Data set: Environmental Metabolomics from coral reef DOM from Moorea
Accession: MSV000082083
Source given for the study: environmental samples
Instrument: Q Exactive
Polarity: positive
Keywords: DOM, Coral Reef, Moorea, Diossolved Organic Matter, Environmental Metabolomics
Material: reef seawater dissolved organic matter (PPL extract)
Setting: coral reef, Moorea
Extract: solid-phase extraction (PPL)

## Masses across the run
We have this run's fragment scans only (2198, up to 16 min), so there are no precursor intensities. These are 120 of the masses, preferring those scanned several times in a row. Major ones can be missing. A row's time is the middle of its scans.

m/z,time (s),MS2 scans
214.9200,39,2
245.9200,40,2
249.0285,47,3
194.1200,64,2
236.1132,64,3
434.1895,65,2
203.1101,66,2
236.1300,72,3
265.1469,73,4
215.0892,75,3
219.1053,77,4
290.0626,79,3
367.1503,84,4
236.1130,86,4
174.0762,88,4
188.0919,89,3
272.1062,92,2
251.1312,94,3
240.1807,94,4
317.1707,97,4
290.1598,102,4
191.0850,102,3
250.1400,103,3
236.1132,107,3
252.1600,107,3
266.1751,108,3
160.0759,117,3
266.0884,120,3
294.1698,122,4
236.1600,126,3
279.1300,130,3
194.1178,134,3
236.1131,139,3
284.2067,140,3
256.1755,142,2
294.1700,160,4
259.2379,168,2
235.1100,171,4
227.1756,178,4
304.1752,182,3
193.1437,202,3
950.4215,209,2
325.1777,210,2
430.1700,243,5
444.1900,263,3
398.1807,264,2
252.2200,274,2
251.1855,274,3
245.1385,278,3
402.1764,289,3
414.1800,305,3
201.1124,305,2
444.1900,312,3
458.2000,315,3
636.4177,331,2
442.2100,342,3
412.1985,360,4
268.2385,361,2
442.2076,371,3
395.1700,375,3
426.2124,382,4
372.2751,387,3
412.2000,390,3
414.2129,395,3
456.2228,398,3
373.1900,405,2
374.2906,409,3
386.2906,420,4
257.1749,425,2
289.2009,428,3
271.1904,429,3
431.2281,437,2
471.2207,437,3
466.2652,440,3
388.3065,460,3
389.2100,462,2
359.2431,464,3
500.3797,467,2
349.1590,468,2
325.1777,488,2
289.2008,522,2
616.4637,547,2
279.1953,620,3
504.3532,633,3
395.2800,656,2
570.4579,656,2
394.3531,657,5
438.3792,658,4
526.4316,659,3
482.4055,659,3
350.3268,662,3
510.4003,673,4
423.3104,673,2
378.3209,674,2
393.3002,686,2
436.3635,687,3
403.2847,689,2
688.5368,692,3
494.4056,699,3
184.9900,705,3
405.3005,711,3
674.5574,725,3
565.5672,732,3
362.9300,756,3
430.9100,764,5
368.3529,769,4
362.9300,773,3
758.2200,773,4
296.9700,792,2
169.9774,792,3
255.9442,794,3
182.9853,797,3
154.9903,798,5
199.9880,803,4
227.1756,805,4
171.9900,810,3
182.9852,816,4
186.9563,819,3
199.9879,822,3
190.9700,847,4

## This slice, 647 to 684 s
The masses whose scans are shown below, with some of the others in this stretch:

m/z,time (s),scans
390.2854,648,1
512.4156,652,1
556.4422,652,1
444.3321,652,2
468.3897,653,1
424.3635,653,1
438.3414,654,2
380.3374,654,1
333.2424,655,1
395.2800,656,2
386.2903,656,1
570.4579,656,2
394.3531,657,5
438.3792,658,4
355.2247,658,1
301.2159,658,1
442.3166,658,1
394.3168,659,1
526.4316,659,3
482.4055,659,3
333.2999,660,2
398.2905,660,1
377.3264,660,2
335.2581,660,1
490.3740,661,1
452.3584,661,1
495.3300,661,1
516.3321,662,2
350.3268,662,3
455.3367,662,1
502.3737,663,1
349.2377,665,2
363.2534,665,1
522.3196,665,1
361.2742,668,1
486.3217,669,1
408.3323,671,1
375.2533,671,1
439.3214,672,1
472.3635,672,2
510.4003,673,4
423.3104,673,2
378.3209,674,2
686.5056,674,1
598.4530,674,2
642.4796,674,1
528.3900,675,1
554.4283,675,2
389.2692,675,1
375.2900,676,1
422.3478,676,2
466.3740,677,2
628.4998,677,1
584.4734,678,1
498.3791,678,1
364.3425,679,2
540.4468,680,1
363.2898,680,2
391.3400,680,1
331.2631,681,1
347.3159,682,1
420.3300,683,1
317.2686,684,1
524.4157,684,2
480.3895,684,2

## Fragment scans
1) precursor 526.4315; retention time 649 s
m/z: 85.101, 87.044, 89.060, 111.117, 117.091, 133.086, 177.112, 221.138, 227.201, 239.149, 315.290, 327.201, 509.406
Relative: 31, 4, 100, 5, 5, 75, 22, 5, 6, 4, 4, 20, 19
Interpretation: C27H60NO8+; most likely C27H56O8 as [M+NH4]+. No structure assigned. (p = 0.96). Class: Organooxygen compounds.
Chance of each structure for C27H56O8 [M+NH4]+:
- 0.19 CCCCCCCCCCCCCOCCOCCOCCOCCOCCOCCOCCO
- 0.10 CCCCCCCCCCCC(C)OCCOCCOCCOCCOCCOCCOCCO (in silico)
- 0.71 other
Annotated peaks:
- 85.101: C6H13+
- 87.044: C4H7O2+
- 111.117: C8H15+
- 117.091: C6H13O2+
- 227.201: C14H27O2+
- 239.149: C10H23O6+
- 327.201: C14H31O8+
- 509.406: C27H57O8+

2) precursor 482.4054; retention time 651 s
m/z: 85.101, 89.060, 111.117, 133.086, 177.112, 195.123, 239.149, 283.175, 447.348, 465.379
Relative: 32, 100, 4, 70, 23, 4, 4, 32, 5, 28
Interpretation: C25H56NO7+; most likely C25H52O7 as [M+NH4]+. No structure assigned. (p = 0.99). Class: Organooxygen compounds.
Annotated peaks:
- 85.101: C6H13+
- 111.117: C8H15+
- 195.123: C8H19O5+
- 239.149: C10H23O6+
- 283.175: C12H27O7+
- 465.379: C25H53O7+

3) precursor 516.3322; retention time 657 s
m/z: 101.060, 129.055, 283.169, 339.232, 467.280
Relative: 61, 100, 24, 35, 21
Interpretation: C30H46NO6+; most likely C30H42O6 as [M+NH4]+. No structure assigned. (p = 0.98). Class: Benzene and substituted derivatives.
Annotated peaks:
- 101.060: C5H9O2+
- 129.055: C6H9O3+
- 283.169: C19H23O2+
- 339.232: C23H31O2+
- 467.280: C29H39O5+

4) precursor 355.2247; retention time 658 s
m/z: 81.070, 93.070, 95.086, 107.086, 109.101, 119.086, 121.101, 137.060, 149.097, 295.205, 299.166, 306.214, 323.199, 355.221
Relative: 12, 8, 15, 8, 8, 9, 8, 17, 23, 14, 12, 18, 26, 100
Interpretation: Neutral losses: CH4O to 323.199, C2H4O2 to 295.205. Fragments with one fitting formula: 149.097 C10H13O+, 121.101 C9H13+, 119.086 C9H11+, 109.101 C8H13+, 107.086 C8H11+, 95.086 C7H11+, 93.070 C7H9+, 81.070 C6H9+.

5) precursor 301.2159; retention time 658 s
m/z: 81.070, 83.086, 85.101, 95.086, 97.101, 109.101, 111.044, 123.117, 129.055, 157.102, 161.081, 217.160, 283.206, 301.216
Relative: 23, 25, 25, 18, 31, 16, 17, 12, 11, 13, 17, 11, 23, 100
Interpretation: Ion formula probably C20H29O2+. (p = 0.85).
Annotated peaks:
- 81.070: C6H9+
- 83.086: C6H11+
- 85.101: C6H13+
- 95.086: C7H11+
- 97.101: C7H13+
- 109.101: C8H13+
- 111.044: C6H7O2+
- 123.117: C9H15+
- 157.102: C12H13+
- 217.160: C15H21O+
- 283.206: C20H27O+
- 301.216: C20H29O2+ (precursor)

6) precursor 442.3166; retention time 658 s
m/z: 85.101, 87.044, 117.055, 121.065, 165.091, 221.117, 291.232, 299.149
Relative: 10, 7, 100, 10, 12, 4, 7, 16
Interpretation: C24H44NO6+; most likely C24H40O6 as [M+NH4]+. No structure assigned. (p = 0.98). Class: Phenol ethers.
Chance of each structure for C24H40O6 [M+NH4]+:
- 0.43 CCCCCCCCCc1ccc(OCCOCCOCCOCC(=O)OC)cc1
- 0.04 CCCCCCC(C)(C)c1ccc(OCCOCCOCCOCC(=O)OC)cc1 (in silico)
- 0.53 other
Annotated peaks:
- 85.101: C6H13+
- 87.044: C4H7O2+
- 117.055: C5H9O3+
- 121.065: C8H9O+
- 165.091: C10H13O2+
- 221.117: C13H17O3+
- 291.232: C19H31O2+
- 299.149: C15H23O6+

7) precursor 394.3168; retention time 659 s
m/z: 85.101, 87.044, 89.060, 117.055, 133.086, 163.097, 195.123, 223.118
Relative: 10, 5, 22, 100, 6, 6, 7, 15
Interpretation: C20H44NO6+; most likely C20H40O6 as [M+NH4]+. No structure assigned. (p = 0.99). Class: Carboxylic acids and derivatives.
Chance of each structure for C20H40O6 [M+NH4]+:
- 0.12 CCCCCCCCCCCOCCOCCOCCOCC(=O)OC (in silico)
- 0.88 other
Annotated peaks:
- 85.101: C6H13+
- 87.044: C4H7O2+
- 89.060: C4H9O2+
- 117.055: C5H9O3+
- 133.086: C6H13O3+
- 163.097: C7H15O4+
- 195.123: C8H19O5+
- 223.118: C9H19O6+

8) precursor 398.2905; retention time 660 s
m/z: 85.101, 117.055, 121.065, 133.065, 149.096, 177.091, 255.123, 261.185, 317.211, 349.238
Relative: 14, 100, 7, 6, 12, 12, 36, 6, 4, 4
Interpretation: C22H40NO5+; most likely C22H36O5 as [M+NH4]+. No structure assigned. (p = 0.99). Class: Phenol ethers.
Annotated peaks:
- 85.101: C6H13+
- 117.055: C5H9O3+
- 121.065: C8H9O+
- 133.065: C9H9O+
- 149.096: C10H13O+
- 177.091: C11H13O2+
- 255.123: C13H19O5+
- 317.211: C20H29O3+
- 349.238: C21H33O4+

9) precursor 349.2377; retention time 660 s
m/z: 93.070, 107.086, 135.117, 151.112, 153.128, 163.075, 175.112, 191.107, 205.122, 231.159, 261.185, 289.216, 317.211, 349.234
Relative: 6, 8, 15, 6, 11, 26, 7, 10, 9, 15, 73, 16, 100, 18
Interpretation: Ion formula C21H33O4+; adduct and structure open. (p = 1.00).
Annotated peaks:
- 93.070: C7H9+
- 107.086: C8H11+
- 135.117: C10H15+
- 151.112: C10H15O+
- 153.128: C10H17O+
- 163.075: C10H11O2+
- 175.112: C12H15O+
- 191.107: C12H15O2+
- 205.122: C13H17O2+
- 231.159: C12H23O4+
- 261.185: C17H25O2+
- 289.216: C19H29O2+
- 317.211: C20H29O3+
- 349.234: C21H33O4+ (precursor)

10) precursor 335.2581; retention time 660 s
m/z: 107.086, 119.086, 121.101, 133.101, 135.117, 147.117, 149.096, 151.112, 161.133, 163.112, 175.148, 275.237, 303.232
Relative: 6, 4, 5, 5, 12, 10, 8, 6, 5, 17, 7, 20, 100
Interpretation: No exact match. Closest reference: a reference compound, C=C1CCC2C(C)(C)CCCC2(C)C1CCC(=CC(=O)OC)COC(C)=O ([M+H]+ 377.2686), shifted by -42.0106 (-C2H2O). Ion C21H35O3+, neutral C21H34O3. The formula is firmer than the structure.
Annotated peaks:
- 107.086: C8H11+
- 119.086: C9H11+
- 121.101: C9H13+
- 133.101: C10H13+
- 135.117: C10H15+
- 147.117: C11H15+
- 151.112: C10H15O+
- 161.133: C12H17+
- 175.148: C13H19+
- 275.237: C19H31O+
- 303.232: C20H31O2+

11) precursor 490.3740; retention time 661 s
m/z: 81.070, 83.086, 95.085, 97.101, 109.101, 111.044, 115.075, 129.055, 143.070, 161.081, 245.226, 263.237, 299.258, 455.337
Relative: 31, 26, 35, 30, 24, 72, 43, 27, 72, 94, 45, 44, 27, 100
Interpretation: Tentatively CCCCCCCCC(O)C(CCCCCCCC(=O)OCC)OC(=O)CCCCC(=O)O or a related isomer (C26H48O7, [M+NH4]+). (p = 0.50).
Annotated peaks:
- 81.070: C6H9+
- 83.086: C6H11+
- 95.085: C7H11+
- 97.101: C7H13+
- 109.101: C8H13+
- 111.044: C6H7O2+
- 115.075: C6H11O2+
- 129.055: C6H9O3+
- 143.070: C7H11O3+
- 161.081: C7H13O4+
- 245.226: C18H29+
- 263.237: C18H31O+
- 299.258: C18H35O3+
- 455.337: C26H47O6+

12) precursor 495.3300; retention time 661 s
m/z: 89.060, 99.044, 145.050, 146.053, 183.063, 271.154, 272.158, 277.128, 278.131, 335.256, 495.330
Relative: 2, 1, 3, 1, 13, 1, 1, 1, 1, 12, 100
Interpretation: Appears at about the same time as scan 11, and together they fit one molecule, C26H48O7, as [M+NH4]+ there and [M+Na]+ here. So this ion is probably C26H48NaO7+.
Annotated peaks:
- 99.044: C5H7O2+
- 145.050: C6H9O4+
- 183.063: C7H12NaO4+
- 271.154: C14H23O5+
- 277.128: C12H21O7+
- 335.256: C19H36NaO3+
- 495.330: C26H48NaO7+ (precursor)

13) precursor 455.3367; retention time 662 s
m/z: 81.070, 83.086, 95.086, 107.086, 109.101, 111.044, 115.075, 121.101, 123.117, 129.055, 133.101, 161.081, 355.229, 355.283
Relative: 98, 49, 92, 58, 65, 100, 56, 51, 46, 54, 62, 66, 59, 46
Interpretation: Appears at about the same time as scan 11, and the two masses fit one molecule, C26H48O7, as [M+NH4]+ there and [M+H-H2O]+ here. The ion is then C26H47O6+.
Annotated peaks:
- 81.070: C6H9+
- 83.086: C6H11+
- 95.086: C7H11+
- 107.086: C8H11+
- 109.101: C8H13+
- 111.044: C6H7O2+
- 115.075: C6H11O2+
- 121.101: C9H13+
- 123.117: C9H15+
- 129.055: C6H9O3+
- 133.101: C10H13+
- 161.081: C7H13O4+

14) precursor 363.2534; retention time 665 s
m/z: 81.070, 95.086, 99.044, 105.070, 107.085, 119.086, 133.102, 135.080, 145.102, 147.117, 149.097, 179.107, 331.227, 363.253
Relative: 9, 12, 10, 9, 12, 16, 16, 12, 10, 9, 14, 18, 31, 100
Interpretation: Ion formula C22H35O4+; adduct and structure open. (p = 1.00).
Annotated peaks:
- 81.070: C6H9+
- 95.086: C7H11+
- 99.044: C5H7O2+
- 105.070: C8H9+
- 107.085: C8H11+
- 119.086: C9H11+
- 133.102: C10H13+
- 135.080: C9H11O+
- 145.102: C11H13+
- 147.117: C11H15+
- 149.097: C10H13O+
- 179.107: C11H15O2+
- 331.227: C21H31O3+
- 363.253: C22H35O4+ (precursor)

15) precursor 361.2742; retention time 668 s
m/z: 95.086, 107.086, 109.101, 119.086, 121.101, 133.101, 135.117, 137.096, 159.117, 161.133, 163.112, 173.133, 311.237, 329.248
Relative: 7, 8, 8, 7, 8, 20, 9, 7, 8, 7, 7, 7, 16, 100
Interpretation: C23H37O3+; most likely C23H36O3 as [M+H]+. No structure assigned. (p = 0.85).
Annotated peaks:
- 95.086: C7H11+
- 107.086: C8H11+
- 109.101: C8H13+
- 119.086: C9H11+
- 121.101: C9H13+
- 133.101: C10H13+
- 135.117: C10H15+
- 137.096: C9H13O+
- 159.117: C12H15+
- 161.133: C12H17+
- 163.112: C11H15O+
- 173.133: C13H17+
- 311.237: C22H31O+
- 329.248: C22H33O2+

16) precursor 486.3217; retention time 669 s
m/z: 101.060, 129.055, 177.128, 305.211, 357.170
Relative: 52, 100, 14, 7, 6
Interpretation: Ion formula probably C29H44NO5+. (p = 0.80).
Annotated peaks:
- 101.060: C5H9O2+
- 129.055: C6H9O3+
- 177.128: C12H17O+
- 305.211: C19H29O3+
- 357.170: C21H25O5+

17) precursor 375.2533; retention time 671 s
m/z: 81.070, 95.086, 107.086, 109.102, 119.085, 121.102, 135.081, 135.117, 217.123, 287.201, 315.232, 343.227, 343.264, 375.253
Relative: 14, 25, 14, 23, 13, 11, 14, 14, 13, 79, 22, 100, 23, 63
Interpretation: Ion formula C23H35O4+; adduct and structure open. (p = 0.99).
Annotated peaks:
- 81.070: C6H9+
- 95.086: C7H11+
- 107.086: C8H11+
- 109.102: C8H13+
- 119.085: C9H11+
- 121.102: C9H13+
- 135.081: C9H11O+
- 135.117: C10H15+
- 217.123: C14H17O2+
- 287.201: C19H27O2+
- 315.232: C21H31O2+
- 343.227: C22H31O3+
- 375.253: C23H35O4+ (precursor)

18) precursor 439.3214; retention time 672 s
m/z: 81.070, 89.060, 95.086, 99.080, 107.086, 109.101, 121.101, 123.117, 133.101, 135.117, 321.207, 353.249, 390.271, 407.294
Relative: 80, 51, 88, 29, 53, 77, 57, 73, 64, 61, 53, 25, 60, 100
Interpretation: Neutral losses: CH4O to 407.294. Fragments with one fitting formula: 135.117 C10H15+, 133.101 C10H13+, 123.117 C9H15+, 121.101 C9H13+, 109.101 C8H13+, 107.086 C8H11+, 99.080 C6H11O+, 95.086 C7H11+, 89.060 C4H9O2+, 81.070 C6H9+.

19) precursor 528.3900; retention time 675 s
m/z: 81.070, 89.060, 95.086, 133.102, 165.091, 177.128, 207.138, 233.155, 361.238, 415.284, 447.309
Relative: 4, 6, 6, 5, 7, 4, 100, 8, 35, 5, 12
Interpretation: Ion formula probably C29H54NO7+. A better scan would help confirm this. (p = 0.73).
Annotated peaks:
- 81.070: C6H9+
- 95.086: C7H11+
- 133.102: C10H13+
- 165.091: C10H13O2+
- 177.128: C12H17O+
- 207.138: C13H19O2+
- 233.155: C15H21O2+
- 415.284: C26H39O4+

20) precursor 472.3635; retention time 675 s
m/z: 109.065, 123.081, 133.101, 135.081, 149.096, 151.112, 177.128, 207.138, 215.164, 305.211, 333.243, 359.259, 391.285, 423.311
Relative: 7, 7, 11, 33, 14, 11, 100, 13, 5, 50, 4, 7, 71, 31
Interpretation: Ion formula probably C26H50NO6+. (p = 0.75).
Annotated peaks:
- 109.065: C7H9O+
- 123.081: C8H11O+
- 133.101: C10H13+
- 135.081: C9H11O+
- 149.096: C10H13O+
- 151.112: C10H15O+
- 177.128: C12H17O+
- 207.138: C13H19O2+
- 215.164: C12H23O3+
- 359.259: C23H35O3+
- 391.285: C24H39O4+
- 423.311: C25H43O5+

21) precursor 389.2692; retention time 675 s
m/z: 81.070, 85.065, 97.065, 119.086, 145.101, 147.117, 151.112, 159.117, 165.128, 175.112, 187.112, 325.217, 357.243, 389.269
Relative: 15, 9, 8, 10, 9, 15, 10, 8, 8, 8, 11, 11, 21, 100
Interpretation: Ion formula C24H37O4+; adduct and structure open. (p = 0.97).
Annotated peaks:
- 81.070: C6H9+
- 85.065: C5H9O+
- 97.065: C6H9O+
- 119.086: C9H11+
- 145.101: C11H13+
- 147.117: C11H15+
- 151.112: C10H15O+
- 159.117: C12H15+
- 165.128: C11H17O+
- 175.112: C12H15O+
- 187.112: C13H15O+
- 325.217: C22H29O2+
- 357.243: C23H33O3+
- 389.269: C24H37O4+ (precursor)

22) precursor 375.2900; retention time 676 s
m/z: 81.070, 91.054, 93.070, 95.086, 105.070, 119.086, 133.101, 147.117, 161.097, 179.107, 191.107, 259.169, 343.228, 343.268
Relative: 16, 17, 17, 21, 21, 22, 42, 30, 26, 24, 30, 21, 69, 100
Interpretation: Ion formula C24H39O3+; adduct and structure open. (p = 1.00).
Annotated peaks:
- 81.070: C6H9+
- 91.054: C7H7+
- 93.070: C7H9+
- 95.086: C7H11+
- 105.070: C8H9+
- 119.086: C9H11+
- 133.101: C10H13+
- 147.117: C11H15+
- 161.097: C11H13O+
- 179.107: C11H15O2+
- 191.107: C12H15O2+
- 259.169: C17H23O2+

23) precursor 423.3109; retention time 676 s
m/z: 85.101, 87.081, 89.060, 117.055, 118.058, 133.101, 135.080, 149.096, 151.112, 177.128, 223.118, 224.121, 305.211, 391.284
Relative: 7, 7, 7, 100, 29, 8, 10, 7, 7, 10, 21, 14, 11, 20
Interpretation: C25H43O5+; most likely C25H42O5 as [M+H]+. No structure assigned. (p = 0.84).
Annotated peaks:
- 85.101: C6H13+
- 87.081: C5H11O+
- 117.055: C5H9O3+
- 133.101: C10H13+
- 135.080: C9H11O+
- 149.096: C10H13O+
- 151.112: C10H15O+
- 177.128: C12H17O+
- 305.211: C19H29O3+
- 391.284: C24H39O4+

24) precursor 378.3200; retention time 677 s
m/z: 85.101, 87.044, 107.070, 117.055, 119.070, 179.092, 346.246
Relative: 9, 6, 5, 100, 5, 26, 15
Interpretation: Tentatively methyl 2-[2-(2-tridecoxyethoxy)ethoxy]acetate, CCCCCCCCCCCCCOCCOCCOCC(=O)OC or a related isomer (C20H40O5, [M+NH4]+). (p = 0.53).
Annotated peaks:
- 85.101: C6H13+
- 87.044: C4H7O2+
- 107.070: C4H11O3+
- 117.055: C5H9O3+
- 119.070: C5H11O3+
- 179.092: C7H15O5+

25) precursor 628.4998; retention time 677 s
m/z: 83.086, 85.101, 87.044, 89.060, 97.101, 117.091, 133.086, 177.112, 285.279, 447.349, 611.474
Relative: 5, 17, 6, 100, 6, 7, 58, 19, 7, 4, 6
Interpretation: Tentatively CCCCCCCCCCCCCCOCCOCCOCCOCCOCCOCCOCCOCCOCCO or a related isomer (C32H66O10, [M+NH4]+). (p = 0.69). Class: Organooxygen compounds.
Annotated peaks:
- 83.086: C6H11+
- 85.101: C6H13+
- 87.044: C4H7O2+
- 89.060: C4H9O2+
- 97.101: C7H13+
- 117.091: C6H13O2+
- 133.086: C6H13O3+
- 177.112: C8H17O4+
- 285.279: C18H37O2+
- 611.474: C32H67O10+

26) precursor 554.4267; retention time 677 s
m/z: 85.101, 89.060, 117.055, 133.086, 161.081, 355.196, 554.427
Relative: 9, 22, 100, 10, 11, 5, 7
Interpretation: Tentatively CCCCCCCCCCCCCOCCOCCOCCOCCOCCOCCOCC(=O)OC or a related isomer (C28H56O9, [M+NH4]+). (p = 0.65). Class: Carboxylic acids and derivatives.
Annotated peaks:
- 85.101: C6H13+
- 89.060: C4H9O2+
- 117.055: C5H9O3+
- 133.086: C6H13O3+
- 161.081: C7H13O4+
- 355.196: C15H31O9+
- 554.427: C28H60NO9+ (precursor)

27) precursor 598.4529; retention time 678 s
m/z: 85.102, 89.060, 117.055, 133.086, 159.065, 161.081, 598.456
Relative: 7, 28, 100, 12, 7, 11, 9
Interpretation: Tentatively CCCCCCCCCCCCCOCCOCCOCCOCCOCCOCCOCCOCC(=O)OC or a related isomer (C30H60O10, [M+NH4]+). (p = 0.61). Class: Carboxylic acids and derivatives.
Annotated peaks:
- 85.102: C6H13+
- 89.060: C4H9O2+
- 117.055: C5H9O3+
- 133.086: C6H13O3+
- 159.065: C7H11O4+
- 161.081: C7H13O4+
- 598.456: C30H64NO10+ (precursor)

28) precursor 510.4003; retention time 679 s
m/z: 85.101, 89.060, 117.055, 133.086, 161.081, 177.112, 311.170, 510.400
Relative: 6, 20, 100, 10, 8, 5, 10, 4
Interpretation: Tentatively CCCCCCCCCCCCCOCCOCCOCCOCCOCCOCC(=O)OC or a related isomer (C26H52O8, [M+NH4]+). (p = 0.52). Class: Carboxylic acids and derivatives.
Annotated peaks:
- 85.101: C6H13+
- 89.060: C4H9O2+
- 117.055: C5H9O3+
- 133.086: C6H13O3+
- 161.081: C7H13O4+
- 177.112: C8H17O4+
- 311.170: C13H27O8+
- 510.400: C26H56NO8+ (precursor)

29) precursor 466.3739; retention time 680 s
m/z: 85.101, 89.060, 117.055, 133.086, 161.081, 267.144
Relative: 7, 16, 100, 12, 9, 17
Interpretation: Tentatively CCCCCCCCCCCCCOCCOCCOCCOCCOCC(=O)OC or a related isomer (C24H48O7, [M+NH4]+). (p = 0.62). Class: Carboxylic acids and derivatives.
Annotated peaks:
- 85.101: C6H13+
- 117.055: C5H9O3+
- 161.081: C7H13O4+
- 267.144: C11H23O7+

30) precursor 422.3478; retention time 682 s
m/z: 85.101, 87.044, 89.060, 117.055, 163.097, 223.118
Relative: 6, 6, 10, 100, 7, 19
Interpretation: Tentatively methyl 2-[2-[2-(2-tridecoxyethoxy)ethoxy]ethoxy]acetate, CCCCCCCCCCCCCOCCOCCOCCOCC(=O)OC or a related isomer (C22H44O6, [M+NH4]+). (p = 0.62). Class: Carboxylic acids and derivatives.
Annotated peaks:
- 85.101: C6H13+
- 87.044: C4H7O2+
- 117.055: C5H9O3+
- 163.097: C7H15O4+
- 223.118: C9H19O6+

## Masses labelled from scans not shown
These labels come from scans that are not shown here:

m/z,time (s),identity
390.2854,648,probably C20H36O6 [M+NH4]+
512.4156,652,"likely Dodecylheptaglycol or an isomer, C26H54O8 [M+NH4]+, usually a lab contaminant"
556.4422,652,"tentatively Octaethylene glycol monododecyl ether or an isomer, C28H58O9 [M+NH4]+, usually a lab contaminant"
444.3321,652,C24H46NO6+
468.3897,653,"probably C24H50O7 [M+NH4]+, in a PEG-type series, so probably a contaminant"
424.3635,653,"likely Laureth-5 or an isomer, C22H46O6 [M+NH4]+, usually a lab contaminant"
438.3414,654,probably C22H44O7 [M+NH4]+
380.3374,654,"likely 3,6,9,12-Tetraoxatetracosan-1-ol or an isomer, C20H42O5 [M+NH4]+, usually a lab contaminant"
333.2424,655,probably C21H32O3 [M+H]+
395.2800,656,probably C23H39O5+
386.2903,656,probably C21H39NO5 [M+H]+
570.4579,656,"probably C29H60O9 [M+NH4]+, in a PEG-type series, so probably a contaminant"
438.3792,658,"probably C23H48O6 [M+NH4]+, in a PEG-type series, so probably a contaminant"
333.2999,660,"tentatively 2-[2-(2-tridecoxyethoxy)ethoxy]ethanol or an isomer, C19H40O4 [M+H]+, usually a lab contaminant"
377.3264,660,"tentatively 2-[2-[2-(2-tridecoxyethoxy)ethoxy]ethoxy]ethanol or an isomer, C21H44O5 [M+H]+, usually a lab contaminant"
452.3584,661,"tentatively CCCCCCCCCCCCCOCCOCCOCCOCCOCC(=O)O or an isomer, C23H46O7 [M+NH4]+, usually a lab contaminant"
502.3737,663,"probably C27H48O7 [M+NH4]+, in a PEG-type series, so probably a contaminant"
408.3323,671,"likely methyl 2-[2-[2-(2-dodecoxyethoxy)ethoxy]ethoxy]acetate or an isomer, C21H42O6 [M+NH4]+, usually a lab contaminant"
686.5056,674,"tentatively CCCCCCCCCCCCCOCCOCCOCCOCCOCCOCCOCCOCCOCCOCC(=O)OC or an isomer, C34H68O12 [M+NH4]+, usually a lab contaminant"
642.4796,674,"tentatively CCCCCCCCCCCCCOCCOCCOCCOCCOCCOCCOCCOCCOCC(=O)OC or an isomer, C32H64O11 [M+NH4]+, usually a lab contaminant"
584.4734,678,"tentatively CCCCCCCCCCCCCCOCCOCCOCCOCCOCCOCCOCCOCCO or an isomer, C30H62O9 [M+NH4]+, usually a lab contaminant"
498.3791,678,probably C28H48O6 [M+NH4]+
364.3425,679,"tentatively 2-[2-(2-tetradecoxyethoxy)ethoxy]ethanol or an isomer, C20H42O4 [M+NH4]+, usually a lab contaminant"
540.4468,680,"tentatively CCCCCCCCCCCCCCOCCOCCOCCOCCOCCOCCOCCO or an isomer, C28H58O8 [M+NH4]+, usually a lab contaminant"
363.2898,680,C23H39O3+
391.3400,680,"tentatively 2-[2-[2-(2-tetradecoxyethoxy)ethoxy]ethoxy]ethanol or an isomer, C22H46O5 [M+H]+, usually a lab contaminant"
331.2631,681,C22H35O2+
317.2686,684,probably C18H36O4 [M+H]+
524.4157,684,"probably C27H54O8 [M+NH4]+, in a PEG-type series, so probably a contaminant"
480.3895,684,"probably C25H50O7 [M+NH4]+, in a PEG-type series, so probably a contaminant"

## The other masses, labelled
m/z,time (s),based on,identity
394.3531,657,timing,"probably [M+NH4]+ of the molecule that gives 377.3264 (C21H44O5), usually a lab contaminant"
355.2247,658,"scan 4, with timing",probably [M+Na]+ of the molecule that gives 333.2424 (C21H32O3)
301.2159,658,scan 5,tentatively C20H29O2+
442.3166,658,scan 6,probably C24H40O6 [M+NH4]+
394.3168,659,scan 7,probably C20H40O6 [M+NH4]+
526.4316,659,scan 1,"probably C27H56O8 [M+NH4]+, in a PEG-type series, so probably a contaminant"
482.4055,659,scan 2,"probably C25H52O7 [M+NH4]+, in a PEG-type series, so probably a contaminant"
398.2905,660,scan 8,probably C22H36O5 [M+NH4]+
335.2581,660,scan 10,probably C21H34O3 [M+H]+
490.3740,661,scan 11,"tentatively CCCCCCCCC(O)C(CCCCCCCC(=O)OCC)OC(=O)CCCCC(=O)O or an isomer, C26H48O7 [M+NH4]+"
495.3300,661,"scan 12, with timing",probably [M+Na]+ of the molecule that gives 490.3740 (C26H48O7)
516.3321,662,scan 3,probably C30H42O6 [M+NH4]+
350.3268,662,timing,"probably [M+NH4]+ of the molecule that gives 333.2999 (tentatively 2-[2-(2-tridecoxyethoxy)ethoxy]ethanol or an isomer), usually a lab contaminant"
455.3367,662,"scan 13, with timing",probably [M+H-H2O]+ of the molecule that gives 490.3740 (C26H48O7)
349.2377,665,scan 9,C21H33O4+
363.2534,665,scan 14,C22H35O4+
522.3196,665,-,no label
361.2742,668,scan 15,probably C23H36O3 [M+H]+
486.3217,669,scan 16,tentatively C29H44NO5+
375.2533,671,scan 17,C23H35O4+
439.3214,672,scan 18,no label
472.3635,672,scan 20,tentatively C26H50NO6+
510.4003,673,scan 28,"tentatively CCCCCCCCCCCCCOCCOCCOCCOCCOCCOCC(=O)OC or an isomer, C26H52O8 [M+NH4]+, usually a lab contaminant"
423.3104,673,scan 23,probably C25H42O5 [M+H]+
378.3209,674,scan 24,"tentatively methyl 2-[2-(2-tridecoxyethoxy)ethoxy]acetate or an isomer, C20H40O5 [M+NH4]+, usually a lab contaminant"
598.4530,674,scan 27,"tentatively CCCCCCCCCCCCCOCCOCCOCCOCCOCCOCCOCCOCC(=O)OC or an isomer, C30H60O10 [M+NH4]+, usually a lab contaminant"
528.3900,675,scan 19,tentatively C29H54NO7+
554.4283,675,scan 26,"tentatively CCCCCCCCCCCCCOCCOCCOCCOCCOCCOCCOCC(=O)OC or an isomer, C28H56O9 [M+NH4]+, usually a lab contaminant"
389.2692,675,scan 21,C24H37O4+
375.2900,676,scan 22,C24H39O3+
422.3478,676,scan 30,"tentatively methyl 2-[2-[2-(2-tridecoxyethoxy)ethoxy]ethoxy]acetate or an isomer, C22H44O6 [M+NH4]+, usually a lab contaminant"
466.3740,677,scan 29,"tentatively CCCCCCCCCCCCCOCCOCCOCCOCCOCC(=O)OC or an isomer, C24H48O7 [M+NH4]+, usually a lab contaminant"
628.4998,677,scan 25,"tentatively CCCCCCCCCCCCCCOCCOCCOCCOCCOCCOCCOCCOCCOCCO or an isomer, C32H66O10 [M+NH4]+, usually a lab contaminant"
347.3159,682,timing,"probably [M+H]+ of the molecule that gives 364.3425 (tentatively 2-[2-(2-tetradecoxyethoxy)ethoxy]ethanol or an isomer), usually a lab contaminant"
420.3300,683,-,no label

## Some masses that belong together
- At 655 s, 2 masses probably come from one molecule, C21H32O3: 333.2424 [M+H]+ and 355.2247 [M+Na]+.
- At 660 s, 2 masses probably come from one molecule, tentatively 2-[2-(2-tridecoxyethoxy)ethoxy]ethanol or an isomer (C19H40O4), usually a lab contaminant: 333.2999 [M+H]+ and 350.3268 [M+NH4]+.
- At 660 s, 2 masses probably come from one molecule, tentatively 2-[2-[2-(2-tridecoxyethoxy)ethoxy]ethoxy]ethanol or an isomer (C21H44O5), usually a lab contaminant: 377.3264 [M+H]+ and 394.3531 [M+NH4]+.
- At 661 s, 3 masses probably come from one molecule, tentatively CCCCCCCCC(O)C(CCCCCCCC(=O)OCC)OC(=O)CCCCC(=O)O or an isomer (C26H48O7): 490.3740 [M+NH4]+, 495.3300 [M+Na]+ and 455.3367 [M+H-H2O]+.
- At 679 s, 2 masses probably come from one molecule, tentatively 2-[2-(2-tetradecoxyethoxy)ethoxy]ethanol or an isomer (C20H42O4), usually a lab contaminant: 364.3425 [M+NH4]+ and 347.3159 [M+H]+.